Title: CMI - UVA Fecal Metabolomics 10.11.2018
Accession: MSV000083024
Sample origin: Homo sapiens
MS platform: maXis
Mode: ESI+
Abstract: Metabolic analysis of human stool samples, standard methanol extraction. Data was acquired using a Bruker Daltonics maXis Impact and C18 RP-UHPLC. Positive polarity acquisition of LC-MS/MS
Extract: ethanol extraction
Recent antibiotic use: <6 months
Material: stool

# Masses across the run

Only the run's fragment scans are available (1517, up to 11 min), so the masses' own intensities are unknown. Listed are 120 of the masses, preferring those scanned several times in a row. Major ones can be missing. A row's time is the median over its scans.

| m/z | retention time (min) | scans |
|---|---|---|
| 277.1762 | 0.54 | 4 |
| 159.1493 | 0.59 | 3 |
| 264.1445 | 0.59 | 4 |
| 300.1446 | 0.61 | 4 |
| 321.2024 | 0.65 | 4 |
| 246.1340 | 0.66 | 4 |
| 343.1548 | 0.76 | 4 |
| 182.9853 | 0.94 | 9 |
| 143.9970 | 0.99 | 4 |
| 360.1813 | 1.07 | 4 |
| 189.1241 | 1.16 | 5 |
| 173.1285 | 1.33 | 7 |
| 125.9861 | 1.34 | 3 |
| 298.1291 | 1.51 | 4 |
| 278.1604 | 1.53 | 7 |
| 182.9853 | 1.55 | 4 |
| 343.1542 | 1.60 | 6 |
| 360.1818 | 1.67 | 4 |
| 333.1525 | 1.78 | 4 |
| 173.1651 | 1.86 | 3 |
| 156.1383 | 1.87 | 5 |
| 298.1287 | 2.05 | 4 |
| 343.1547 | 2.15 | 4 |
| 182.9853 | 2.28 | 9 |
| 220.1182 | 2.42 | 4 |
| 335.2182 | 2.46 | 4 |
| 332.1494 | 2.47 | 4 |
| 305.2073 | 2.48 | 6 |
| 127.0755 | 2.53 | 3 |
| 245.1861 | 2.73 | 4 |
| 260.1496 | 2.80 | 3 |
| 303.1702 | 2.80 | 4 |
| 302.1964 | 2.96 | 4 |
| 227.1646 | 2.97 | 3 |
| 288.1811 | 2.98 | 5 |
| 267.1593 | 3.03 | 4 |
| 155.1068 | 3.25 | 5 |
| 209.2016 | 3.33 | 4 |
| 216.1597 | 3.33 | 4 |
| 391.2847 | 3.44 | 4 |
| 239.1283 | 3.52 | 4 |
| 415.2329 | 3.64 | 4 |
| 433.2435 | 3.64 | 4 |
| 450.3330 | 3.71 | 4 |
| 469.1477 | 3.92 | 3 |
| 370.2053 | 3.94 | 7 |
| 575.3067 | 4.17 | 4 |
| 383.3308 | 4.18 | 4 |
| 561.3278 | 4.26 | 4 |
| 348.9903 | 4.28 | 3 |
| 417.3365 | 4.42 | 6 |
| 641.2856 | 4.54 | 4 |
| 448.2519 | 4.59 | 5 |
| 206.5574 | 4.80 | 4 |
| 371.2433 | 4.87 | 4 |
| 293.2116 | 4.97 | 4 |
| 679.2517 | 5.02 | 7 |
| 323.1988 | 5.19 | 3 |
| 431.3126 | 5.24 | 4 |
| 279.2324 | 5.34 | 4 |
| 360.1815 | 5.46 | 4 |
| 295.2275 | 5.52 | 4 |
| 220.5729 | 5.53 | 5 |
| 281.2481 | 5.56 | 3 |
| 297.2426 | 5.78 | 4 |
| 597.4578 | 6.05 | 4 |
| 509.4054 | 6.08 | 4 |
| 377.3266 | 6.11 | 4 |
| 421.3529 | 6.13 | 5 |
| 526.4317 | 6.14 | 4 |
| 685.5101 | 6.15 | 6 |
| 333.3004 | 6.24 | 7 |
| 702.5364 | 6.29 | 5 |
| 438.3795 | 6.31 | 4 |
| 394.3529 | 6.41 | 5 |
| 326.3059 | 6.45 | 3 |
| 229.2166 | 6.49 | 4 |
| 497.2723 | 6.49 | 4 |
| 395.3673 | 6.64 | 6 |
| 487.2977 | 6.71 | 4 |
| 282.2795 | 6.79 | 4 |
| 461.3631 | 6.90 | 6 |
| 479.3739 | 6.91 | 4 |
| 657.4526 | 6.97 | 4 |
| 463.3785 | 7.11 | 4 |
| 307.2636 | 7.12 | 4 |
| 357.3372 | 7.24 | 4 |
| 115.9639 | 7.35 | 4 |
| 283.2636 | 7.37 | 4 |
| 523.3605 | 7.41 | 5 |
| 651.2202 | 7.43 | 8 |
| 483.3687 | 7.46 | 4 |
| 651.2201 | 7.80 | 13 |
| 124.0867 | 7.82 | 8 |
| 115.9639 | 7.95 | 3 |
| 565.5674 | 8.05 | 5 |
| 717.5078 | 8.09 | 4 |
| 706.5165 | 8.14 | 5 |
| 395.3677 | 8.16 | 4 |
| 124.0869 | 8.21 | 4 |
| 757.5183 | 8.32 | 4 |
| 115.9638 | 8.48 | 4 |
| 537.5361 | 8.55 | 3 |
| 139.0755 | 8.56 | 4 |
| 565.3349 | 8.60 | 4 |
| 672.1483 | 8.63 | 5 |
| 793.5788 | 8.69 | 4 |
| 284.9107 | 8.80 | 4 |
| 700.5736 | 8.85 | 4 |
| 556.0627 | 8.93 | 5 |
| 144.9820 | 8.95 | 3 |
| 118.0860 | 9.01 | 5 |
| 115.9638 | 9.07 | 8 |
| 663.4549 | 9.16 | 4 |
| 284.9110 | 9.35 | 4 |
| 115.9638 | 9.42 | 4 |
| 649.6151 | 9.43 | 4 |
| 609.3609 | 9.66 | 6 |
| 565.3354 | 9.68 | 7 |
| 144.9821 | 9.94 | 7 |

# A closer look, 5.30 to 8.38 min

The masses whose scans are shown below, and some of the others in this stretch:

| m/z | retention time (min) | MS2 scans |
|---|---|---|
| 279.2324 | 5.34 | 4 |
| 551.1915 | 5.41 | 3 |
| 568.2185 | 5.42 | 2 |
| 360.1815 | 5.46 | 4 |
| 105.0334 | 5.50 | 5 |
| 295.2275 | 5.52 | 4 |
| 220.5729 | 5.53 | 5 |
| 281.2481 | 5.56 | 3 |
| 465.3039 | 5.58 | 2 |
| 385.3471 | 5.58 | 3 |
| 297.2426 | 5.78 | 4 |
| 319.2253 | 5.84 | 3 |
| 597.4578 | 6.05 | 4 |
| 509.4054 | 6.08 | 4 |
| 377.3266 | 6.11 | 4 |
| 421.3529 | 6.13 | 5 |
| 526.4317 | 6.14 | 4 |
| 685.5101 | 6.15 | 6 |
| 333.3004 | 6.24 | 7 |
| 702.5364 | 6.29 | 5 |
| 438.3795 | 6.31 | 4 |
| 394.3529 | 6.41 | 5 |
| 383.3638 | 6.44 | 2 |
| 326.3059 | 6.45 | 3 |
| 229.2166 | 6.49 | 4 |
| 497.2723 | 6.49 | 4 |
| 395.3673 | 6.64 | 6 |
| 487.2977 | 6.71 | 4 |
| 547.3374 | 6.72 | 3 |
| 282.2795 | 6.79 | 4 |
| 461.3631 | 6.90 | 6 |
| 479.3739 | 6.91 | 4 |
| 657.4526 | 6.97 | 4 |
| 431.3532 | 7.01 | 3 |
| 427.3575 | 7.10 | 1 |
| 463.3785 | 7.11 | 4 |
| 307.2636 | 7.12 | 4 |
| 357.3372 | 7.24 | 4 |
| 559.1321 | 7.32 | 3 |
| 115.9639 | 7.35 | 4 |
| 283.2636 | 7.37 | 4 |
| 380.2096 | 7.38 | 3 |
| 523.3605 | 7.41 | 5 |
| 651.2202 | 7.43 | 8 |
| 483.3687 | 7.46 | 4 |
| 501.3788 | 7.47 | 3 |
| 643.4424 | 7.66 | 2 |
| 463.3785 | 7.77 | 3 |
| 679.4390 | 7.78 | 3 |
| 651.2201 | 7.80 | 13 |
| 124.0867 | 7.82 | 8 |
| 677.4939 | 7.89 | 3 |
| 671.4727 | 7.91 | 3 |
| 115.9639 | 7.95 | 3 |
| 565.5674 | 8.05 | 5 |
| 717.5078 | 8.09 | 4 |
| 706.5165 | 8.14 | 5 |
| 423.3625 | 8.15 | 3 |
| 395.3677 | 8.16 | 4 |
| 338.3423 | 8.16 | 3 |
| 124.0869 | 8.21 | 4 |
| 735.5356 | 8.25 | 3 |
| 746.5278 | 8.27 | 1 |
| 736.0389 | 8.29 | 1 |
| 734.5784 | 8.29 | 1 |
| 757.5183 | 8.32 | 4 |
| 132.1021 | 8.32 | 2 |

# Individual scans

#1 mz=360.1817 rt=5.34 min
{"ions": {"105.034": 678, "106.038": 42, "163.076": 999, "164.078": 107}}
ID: [M+NH4]+ of C20H22O5; probably Di(propylene glycol) dibenzoate, CC(COCC(C)OC(=O)c1ccccc1)OC(=O)c1ccccc1 or a near isomer. (p = 0.83).
Peak formulas, by exact mass:
163.076 C10H11O2+
105.034 C7H5O+
Structure candidates for C20H22O5 [M+NH4]+, most likely first:
Di(propylene glycol) dibenzoate, CC(COCC(C)OC(=O)c1ccccc1)OC(=O)c1ccccc1: 0.31
2-(2-benzoyloxypropoxy)propyl benzoate, CC(COC(=O)c1ccccc1)OCC(C)OC(=O)c1ccccc1: 0.14
2-(1-benzoyloxypropan-2-yloxy)propyl benzoate, CC(COC(=O)c1ccccc1)OC(C)COC(=O)c1ccccc1: 0.06
3-(3-benzoyloxypropoxy)propyl benzoate, O=C(OCCCOCCCOC(=O)c1ccccc1)c1ccccc1: 0.04
not listed: 0.45

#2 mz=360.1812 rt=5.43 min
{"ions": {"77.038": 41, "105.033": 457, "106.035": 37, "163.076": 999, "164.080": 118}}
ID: [M+NH4]+ of C20H22O5; probably Di(propylene glycol) dibenzoate, CC(COCC(C)OC(=O)c1ccccc1)OC(=O)c1ccccc1 or a near isomer. (p = 0.83).
Peak formulas, by exact mass:
163.076 C10H11O2+
105.033 C7H5O+
77.038 C6H5+
Structure candidates for C20H22O5 [M+NH4]+, most likely first:
Di(propylene glycol) dibenzoate, CC(COCC(C)OC(=O)c1ccccc1)OC(=O)c1ccccc1: 0.31
2-(2-benzoyloxypropoxy)propyl benzoate, CC(COC(=O)c1ccccc1)OCC(C)OC(=O)c1ccccc1: 0.14
2-(1-benzoyloxypropan-2-yloxy)propyl benzoate, CC(COC(=O)c1ccccc1)OC(C)COC(=O)c1ccccc1: 0.06
3-(3-benzoyloxypropoxy)propyl benzoate, O=C(OCCCOCCCOC(=O)c1ccccc1)c1ccccc1: 0.04
not listed: 0.45

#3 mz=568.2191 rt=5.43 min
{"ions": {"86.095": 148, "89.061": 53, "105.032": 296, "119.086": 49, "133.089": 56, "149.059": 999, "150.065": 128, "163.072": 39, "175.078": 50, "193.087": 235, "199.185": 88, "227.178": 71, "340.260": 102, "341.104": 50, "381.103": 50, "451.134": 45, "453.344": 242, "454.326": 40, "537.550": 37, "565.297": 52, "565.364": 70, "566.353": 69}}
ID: Composition C30H34NO10+; not identified further. A better scan would help confirm this.

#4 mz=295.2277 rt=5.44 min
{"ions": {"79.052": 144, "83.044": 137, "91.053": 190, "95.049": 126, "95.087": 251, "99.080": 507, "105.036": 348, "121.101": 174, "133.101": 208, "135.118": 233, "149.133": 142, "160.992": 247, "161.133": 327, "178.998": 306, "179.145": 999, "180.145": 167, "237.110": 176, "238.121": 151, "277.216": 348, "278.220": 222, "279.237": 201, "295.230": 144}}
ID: Tentative composition C18H31O3+.

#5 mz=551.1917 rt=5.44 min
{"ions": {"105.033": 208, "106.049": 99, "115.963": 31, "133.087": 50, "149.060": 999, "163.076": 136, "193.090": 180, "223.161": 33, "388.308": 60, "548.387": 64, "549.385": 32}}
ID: Likely formula C30H30O10 ([M+H]+, ion C30H31O10+). A better scan would help confirm this. (p = 0.92).
Peak formulas, by exact mass:
163.076 C10H11O2+
149.060 C9H9O2+
105.033 C7H5O+
Structure candidates for C30H30O10 [M+H]+, most likely first:
O=C(OCCOCCOC(=O)c1ccccc1C(=O)OCCOCCOC(=O)c1ccccc1)c1ccccc1 (in silico): 0.19
not listed: 0.81

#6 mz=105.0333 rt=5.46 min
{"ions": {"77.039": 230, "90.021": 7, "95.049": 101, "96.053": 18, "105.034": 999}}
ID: Likely formula C7H4O ([M+H]+, ion C7H5O+). A better scan would help confirm this. (p = 0.74).
Peak formulas, by exact mass:
105.034 precursor
77.039 C6H5+
Structure candidates for C7H4O [M+H]+, most likely first:
bicyclo[3.1.0]hexa-1,3,5-triene-2-carbaldehyde, O=Cc1ccc2cc1-2: 0.12
bicyclo[2.2.1]hepta-1(6),3,5-trien-2-one, O=C1C=C2C=C=C1C2: 0.06
hept-1-en-3,5-diyn-1-one, CC#CC#CC=C=O: 0.04
not listed: 0.78

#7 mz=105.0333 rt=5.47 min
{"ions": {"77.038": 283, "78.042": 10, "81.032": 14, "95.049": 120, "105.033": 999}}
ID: Likely formula C7H4O ([M+H]+, ion C7H5O+). A better scan would help confirm this. (p = 0.74).
Peak formulas, by exact mass:
105.033 precursor
77.038 C6H5+
Structure candidates for C7H4O [M+H]+, most likely first:
bicyclo[3.1.0]hexa-1,3,5-triene-2-carbaldehyde, O=Cc1ccc2cc1-2: 0.12
bicyclo[2.2.1]hepta-1(6),3,5-trien-2-one, O=C1C=C2C=C=C1C2: 0.06
hept-1-en-3,5-diyn-1-one, CC#CC#CC=C=O: 0.04
not listed: 0.78

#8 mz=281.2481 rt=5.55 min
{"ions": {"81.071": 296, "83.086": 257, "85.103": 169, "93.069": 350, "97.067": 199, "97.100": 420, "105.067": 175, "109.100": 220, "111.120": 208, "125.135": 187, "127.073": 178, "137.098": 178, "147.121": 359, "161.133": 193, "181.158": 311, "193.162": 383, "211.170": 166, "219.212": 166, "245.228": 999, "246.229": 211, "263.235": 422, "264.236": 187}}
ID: Composition C18H33O2+; not identified further. Much of the strong signal is not assigned to this ion.

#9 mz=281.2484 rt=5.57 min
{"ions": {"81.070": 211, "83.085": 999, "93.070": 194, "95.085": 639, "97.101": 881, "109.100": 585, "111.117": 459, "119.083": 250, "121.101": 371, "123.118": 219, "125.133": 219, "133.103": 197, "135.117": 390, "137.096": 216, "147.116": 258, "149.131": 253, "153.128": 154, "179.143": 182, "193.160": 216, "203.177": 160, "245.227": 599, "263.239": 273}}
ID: Likely formula C18H32O2 ([M+H]+, ion C18H33O2+). (p = 0.81).
Peak formulas, by exact mass:
245.227 C18H29+
179.143 C12H19O+
153.128 C10H17O+
137.096 C9H13O+
135.117 C10H15+
125.133 C9H17+
121.101 C9H13+
111.117 C8H15+
109.100 C8H13+
97.101 C7H13+
95.085 C7H11+
93.070 C7H9+
83.085 C6H11+
81.070 C6H9+

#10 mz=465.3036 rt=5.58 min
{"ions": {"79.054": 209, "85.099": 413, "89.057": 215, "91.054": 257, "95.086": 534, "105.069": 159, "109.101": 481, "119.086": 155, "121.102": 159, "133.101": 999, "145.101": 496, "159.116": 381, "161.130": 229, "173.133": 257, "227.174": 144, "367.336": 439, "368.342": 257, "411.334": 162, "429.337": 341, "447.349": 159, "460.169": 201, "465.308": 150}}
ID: Composition C27H45O4S+; not identified further. (p = 0.94). Likely class: Steroids and steroid derivatives.
Peak formulas, by exact mass:
465.308 precursor
367.336 C27H43+
173.133 C13H17+
159.116 C12H15+
145.101 C11H13+
133.101 C10H13+
121.102 C9H13+
119.086 C9H11+
109.101 C8H13+
95.086 C7H11+
91.054 C7H7+
79.054 C6H7+

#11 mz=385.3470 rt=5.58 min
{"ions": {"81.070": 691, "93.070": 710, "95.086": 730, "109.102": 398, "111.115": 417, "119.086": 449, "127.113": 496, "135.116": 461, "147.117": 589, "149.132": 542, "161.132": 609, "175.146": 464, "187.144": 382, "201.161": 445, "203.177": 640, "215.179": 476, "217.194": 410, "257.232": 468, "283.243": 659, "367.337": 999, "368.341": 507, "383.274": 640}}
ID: Composition C27H45O+; not identified further. (p = 1.00).
Peak formulas, by exact mass:
367.337 C27H43+
283.243 C21H31+
217.194 C16H25+
215.179 C16H23+
161.132 C12H17+
149.132 C11H17+
147.117 C11H15+
135.116 C10H15+
127.113 C8H15O+
119.086 C9H11+
109.102 C8H13+
95.086 C7H11+
93.070 C7H9+
81.070 C6H9+

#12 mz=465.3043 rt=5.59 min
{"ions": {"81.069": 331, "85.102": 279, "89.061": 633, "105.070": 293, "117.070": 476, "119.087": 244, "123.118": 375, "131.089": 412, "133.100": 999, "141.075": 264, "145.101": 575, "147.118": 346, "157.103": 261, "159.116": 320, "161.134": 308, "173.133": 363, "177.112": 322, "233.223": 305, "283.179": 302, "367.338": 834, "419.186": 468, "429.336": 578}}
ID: Composition C27H45O4S+; not identified further. A better scan would help confirm this.

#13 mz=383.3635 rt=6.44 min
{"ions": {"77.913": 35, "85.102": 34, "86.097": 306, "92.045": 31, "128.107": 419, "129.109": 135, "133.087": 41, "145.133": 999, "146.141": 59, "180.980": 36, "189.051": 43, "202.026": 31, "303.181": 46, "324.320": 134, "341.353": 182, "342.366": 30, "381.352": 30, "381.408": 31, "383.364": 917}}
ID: Likely formula C23H46N2O2 ([M+H]+, ion C23H47N2O2+). (p = 0.95).
Peak formulas, by exact mass:
383.364 precursor
341.353 C21H45N2O+
145.133 C7H17N2O+
128.107 C7H14NO+
86.097 C5H12N+
Structure candidates for C23H46N2O2 [M+H]+, most likely first:
CCCCCCCCCCCCCCCC(=O)NCCCCCNC(C)=O (in silico): 0.19
not listed: 0.81

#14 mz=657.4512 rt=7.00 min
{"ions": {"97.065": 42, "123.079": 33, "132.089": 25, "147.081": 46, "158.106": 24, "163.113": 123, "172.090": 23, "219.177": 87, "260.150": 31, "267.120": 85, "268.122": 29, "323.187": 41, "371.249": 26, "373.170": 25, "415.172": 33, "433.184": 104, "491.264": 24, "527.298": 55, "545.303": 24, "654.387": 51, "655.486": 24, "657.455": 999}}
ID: By mass alone: 97.065 C6H9O+.

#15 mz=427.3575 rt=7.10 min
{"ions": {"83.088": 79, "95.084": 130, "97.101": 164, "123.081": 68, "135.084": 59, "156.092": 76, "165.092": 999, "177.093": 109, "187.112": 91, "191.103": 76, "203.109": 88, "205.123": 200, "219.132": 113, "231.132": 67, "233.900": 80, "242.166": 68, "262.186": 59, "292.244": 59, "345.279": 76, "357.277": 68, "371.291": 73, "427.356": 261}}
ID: Likely formula C29H46O2 ([M+H]+, ion C29H47O2+). (p = 0.80).
Peak formulas, by exact mass:
427.356 precursor
345.279 C23H37O2+
205.123 C13H17O2+
187.112 C13H15O+
165.092 C10H13O2+
123.081 C8H11O+
97.101 C7H13+
Structure candidates for C29H46O2 [M+H]+, most likely first:
CC(C)=CCCC(C)=CCCC(C)CCCC1(C)CCc2c(C)c(O)c(C)c(C)c2O1: 0.15
C=CC(C(C)CCC=C(C)CCCC(C)C)C1(C)CCc2c(C)c(O)c(C)c(C)c2O1: 0.03
Cc1c(C)c2c(c(C)c1O)CCC(C)(CCCC(C)CC=CC(C)C=CCC(C)C)O2: 0.03
not listed: 0.79

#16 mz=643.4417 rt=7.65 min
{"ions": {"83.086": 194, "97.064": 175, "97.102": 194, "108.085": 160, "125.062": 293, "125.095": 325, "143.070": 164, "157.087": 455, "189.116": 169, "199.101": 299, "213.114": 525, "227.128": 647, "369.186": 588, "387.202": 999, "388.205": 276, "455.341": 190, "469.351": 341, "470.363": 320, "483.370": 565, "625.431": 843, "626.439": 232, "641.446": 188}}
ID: Neutral losses: H2O to 625.431. By mass alone: 143.070 C7H11O3+, 83.086 C6H11+.

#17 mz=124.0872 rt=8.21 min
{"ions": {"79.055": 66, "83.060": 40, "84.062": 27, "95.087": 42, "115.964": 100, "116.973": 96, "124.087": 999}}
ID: Composition C6H10N3+; not identified further. A better scan would help confirm this.

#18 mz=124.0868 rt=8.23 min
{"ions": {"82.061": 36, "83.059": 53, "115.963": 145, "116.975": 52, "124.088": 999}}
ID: Tentative composition C6H10N3+.

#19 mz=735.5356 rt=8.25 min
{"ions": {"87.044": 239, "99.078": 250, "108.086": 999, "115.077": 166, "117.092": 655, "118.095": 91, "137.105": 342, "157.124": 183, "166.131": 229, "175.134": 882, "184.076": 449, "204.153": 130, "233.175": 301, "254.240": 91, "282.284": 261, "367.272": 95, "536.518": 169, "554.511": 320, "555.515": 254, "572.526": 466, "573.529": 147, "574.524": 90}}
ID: By mass alone: 87.044 C4H7O2+.

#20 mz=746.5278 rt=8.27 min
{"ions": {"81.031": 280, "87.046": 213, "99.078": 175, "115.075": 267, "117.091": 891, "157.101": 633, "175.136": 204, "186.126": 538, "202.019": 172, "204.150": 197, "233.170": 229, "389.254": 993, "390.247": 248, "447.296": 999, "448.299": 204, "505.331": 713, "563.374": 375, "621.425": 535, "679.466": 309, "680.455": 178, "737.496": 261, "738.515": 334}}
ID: By mass alone: 157.101 C12H13+, 117.091 C6H13O2+.

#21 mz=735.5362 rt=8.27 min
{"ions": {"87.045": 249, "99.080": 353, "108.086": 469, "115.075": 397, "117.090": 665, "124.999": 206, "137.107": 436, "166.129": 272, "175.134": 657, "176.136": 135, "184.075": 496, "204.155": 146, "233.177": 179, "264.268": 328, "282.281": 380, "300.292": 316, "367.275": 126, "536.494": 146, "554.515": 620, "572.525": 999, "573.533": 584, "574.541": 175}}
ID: By mass alone: 137.107 C8H13N2+, 117.090 C6H13O2+, 115.075 C6H11O2+, 99.080 C6H11O+.

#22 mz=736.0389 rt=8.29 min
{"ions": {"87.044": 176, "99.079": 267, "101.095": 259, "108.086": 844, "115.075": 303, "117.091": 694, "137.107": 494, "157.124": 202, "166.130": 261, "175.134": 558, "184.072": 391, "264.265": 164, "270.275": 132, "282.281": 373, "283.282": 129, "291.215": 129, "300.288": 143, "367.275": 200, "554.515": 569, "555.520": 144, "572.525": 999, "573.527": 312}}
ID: By mass alone: 137.107 C8H13N2+, 117.091 C6H13O2+, 115.075 C6H11O2+, 87.044 C4H7O2+.

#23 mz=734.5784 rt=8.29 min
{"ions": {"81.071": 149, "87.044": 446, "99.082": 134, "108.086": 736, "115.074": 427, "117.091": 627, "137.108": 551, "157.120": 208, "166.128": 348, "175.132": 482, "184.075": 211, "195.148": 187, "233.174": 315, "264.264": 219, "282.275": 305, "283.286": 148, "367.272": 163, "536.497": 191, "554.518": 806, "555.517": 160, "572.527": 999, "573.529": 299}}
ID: Composition C40H80NO10+; not identified further. A better scan would help confirm this.

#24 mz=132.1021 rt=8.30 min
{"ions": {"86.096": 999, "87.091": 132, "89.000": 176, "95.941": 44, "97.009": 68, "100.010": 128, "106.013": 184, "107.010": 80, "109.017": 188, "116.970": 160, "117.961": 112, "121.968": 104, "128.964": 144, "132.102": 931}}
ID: Likely formula C6H13NO2 ([M+H]+, ion C6H14NO2+).

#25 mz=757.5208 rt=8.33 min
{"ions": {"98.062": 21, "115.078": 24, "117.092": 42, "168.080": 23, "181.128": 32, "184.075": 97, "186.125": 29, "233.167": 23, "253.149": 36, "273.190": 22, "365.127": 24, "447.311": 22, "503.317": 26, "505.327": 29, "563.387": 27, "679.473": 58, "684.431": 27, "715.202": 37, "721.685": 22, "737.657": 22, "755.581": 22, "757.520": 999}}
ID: Neutral losses: C6H6 to 679.473.

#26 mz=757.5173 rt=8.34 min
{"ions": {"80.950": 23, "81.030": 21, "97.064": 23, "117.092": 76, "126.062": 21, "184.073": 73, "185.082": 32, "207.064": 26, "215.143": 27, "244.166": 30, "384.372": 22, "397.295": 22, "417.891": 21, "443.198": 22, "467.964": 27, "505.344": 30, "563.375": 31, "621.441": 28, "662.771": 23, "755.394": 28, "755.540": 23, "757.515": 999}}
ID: By mass alone: 97.064 C6H9O+.

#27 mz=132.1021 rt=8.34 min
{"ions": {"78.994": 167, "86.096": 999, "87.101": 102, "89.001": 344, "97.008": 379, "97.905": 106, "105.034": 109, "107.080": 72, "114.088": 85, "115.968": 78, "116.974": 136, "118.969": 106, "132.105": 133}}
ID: Composition C6H14NO2+; not identified further. A better scan would help confirm this. Much of the strong signal is not assigned to this ion.

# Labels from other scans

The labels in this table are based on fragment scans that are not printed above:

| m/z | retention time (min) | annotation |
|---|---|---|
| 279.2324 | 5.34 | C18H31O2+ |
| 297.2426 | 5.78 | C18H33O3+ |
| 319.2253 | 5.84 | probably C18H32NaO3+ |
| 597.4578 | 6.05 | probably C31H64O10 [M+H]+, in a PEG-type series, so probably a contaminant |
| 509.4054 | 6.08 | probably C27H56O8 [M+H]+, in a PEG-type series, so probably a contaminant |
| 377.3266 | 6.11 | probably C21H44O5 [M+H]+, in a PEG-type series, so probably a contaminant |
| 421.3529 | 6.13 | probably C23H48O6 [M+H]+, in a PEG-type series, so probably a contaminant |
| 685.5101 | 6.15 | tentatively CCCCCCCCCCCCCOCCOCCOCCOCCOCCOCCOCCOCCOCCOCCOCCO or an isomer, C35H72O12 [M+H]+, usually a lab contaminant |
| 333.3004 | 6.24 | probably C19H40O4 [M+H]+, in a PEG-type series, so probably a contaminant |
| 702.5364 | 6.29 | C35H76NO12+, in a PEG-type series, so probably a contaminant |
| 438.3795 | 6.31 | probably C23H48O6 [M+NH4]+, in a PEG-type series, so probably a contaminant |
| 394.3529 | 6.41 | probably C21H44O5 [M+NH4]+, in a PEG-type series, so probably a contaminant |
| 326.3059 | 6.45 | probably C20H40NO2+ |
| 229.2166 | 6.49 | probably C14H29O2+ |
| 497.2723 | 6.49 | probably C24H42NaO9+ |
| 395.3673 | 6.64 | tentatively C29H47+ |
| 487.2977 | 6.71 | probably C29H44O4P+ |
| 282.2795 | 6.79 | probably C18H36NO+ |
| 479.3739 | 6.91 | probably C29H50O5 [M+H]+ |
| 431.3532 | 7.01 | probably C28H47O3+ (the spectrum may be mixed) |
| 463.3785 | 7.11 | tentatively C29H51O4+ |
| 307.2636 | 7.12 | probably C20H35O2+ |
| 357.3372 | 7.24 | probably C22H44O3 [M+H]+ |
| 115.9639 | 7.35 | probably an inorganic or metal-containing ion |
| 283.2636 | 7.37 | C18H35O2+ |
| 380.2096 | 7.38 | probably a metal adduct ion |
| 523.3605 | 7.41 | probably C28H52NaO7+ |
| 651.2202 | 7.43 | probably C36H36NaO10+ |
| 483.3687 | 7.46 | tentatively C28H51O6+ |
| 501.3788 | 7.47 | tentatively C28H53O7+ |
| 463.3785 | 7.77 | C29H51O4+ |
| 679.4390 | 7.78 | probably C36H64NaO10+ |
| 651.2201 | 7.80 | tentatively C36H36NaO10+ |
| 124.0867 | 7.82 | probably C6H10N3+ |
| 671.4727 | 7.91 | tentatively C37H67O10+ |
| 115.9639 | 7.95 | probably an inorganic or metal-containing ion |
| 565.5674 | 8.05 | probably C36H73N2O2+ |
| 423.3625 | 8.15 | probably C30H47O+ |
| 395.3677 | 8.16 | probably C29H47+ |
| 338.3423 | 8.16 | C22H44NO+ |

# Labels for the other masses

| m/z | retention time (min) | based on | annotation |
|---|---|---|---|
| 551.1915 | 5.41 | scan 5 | probably C30H30O10 [M+H]+ |
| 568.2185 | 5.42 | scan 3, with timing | probably [M+NH4]+ of the molecule that gives 551.1915 (C30H30O10) |
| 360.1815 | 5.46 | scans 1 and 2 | likely Di(propylene glycol) dibenzoate or an isomer, C20H22O5 [M+NH4]+, usually a lab contaminant |
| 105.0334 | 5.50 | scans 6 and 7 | probably C7H4O [M+H]+ |
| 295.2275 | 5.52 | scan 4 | tentatively C18H31O3+ |
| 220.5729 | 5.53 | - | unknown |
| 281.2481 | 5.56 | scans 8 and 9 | probably C18H32O2 [M+H]+ |
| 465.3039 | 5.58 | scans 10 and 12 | C27H45O4S+ |
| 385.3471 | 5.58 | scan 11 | C27H45O+ |
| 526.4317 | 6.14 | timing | probably [M+NH4]+ of the molecule that gives 509.4054 (C27H56O8), in a PEG-type series, so probably a contaminant |
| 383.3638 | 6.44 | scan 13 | probably C23H46N2O2 [M+H]+ |
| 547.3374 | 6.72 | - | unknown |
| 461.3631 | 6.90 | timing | probably [M+H-H2O]+ of the molecule that gives 479.3739 (C29H50O5) |
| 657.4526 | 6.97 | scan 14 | unknown |
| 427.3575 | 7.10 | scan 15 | probably C29H46O2 [M+H]+ |
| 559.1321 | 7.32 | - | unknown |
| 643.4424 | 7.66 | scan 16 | unknown |
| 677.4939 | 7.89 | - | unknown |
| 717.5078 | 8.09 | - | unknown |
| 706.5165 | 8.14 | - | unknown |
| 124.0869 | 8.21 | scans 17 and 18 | probably C6H10N3+ |
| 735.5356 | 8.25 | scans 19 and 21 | unknown |
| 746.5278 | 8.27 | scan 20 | unknown |
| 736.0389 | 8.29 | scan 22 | unknown |
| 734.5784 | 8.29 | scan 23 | probably C40H80NO10+ |
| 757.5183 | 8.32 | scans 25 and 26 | unknown |
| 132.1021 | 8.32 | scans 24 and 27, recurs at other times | probably C6H13NO2 [M+H]+ (perhaps background, or a peak's tail) |

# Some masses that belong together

- At 5.41 min, 2 masses probably come from one molecule, C30H30O10: 551.1915 [M+H]+ and 568.2185 [M+NH4]+.
- At 6.08 min, 2 masses probably come from one molecule, C27H56O8, in a PEG-type series, so probably a contaminant: 509.4054 [M+H]+ and 526.4317 [M+NH4]+.
- At 6.91 min, 2 masses probably come from one molecule, C29H50O5: 479.3739 [M+H]+ and 461.3631 [M+H-H2O]+.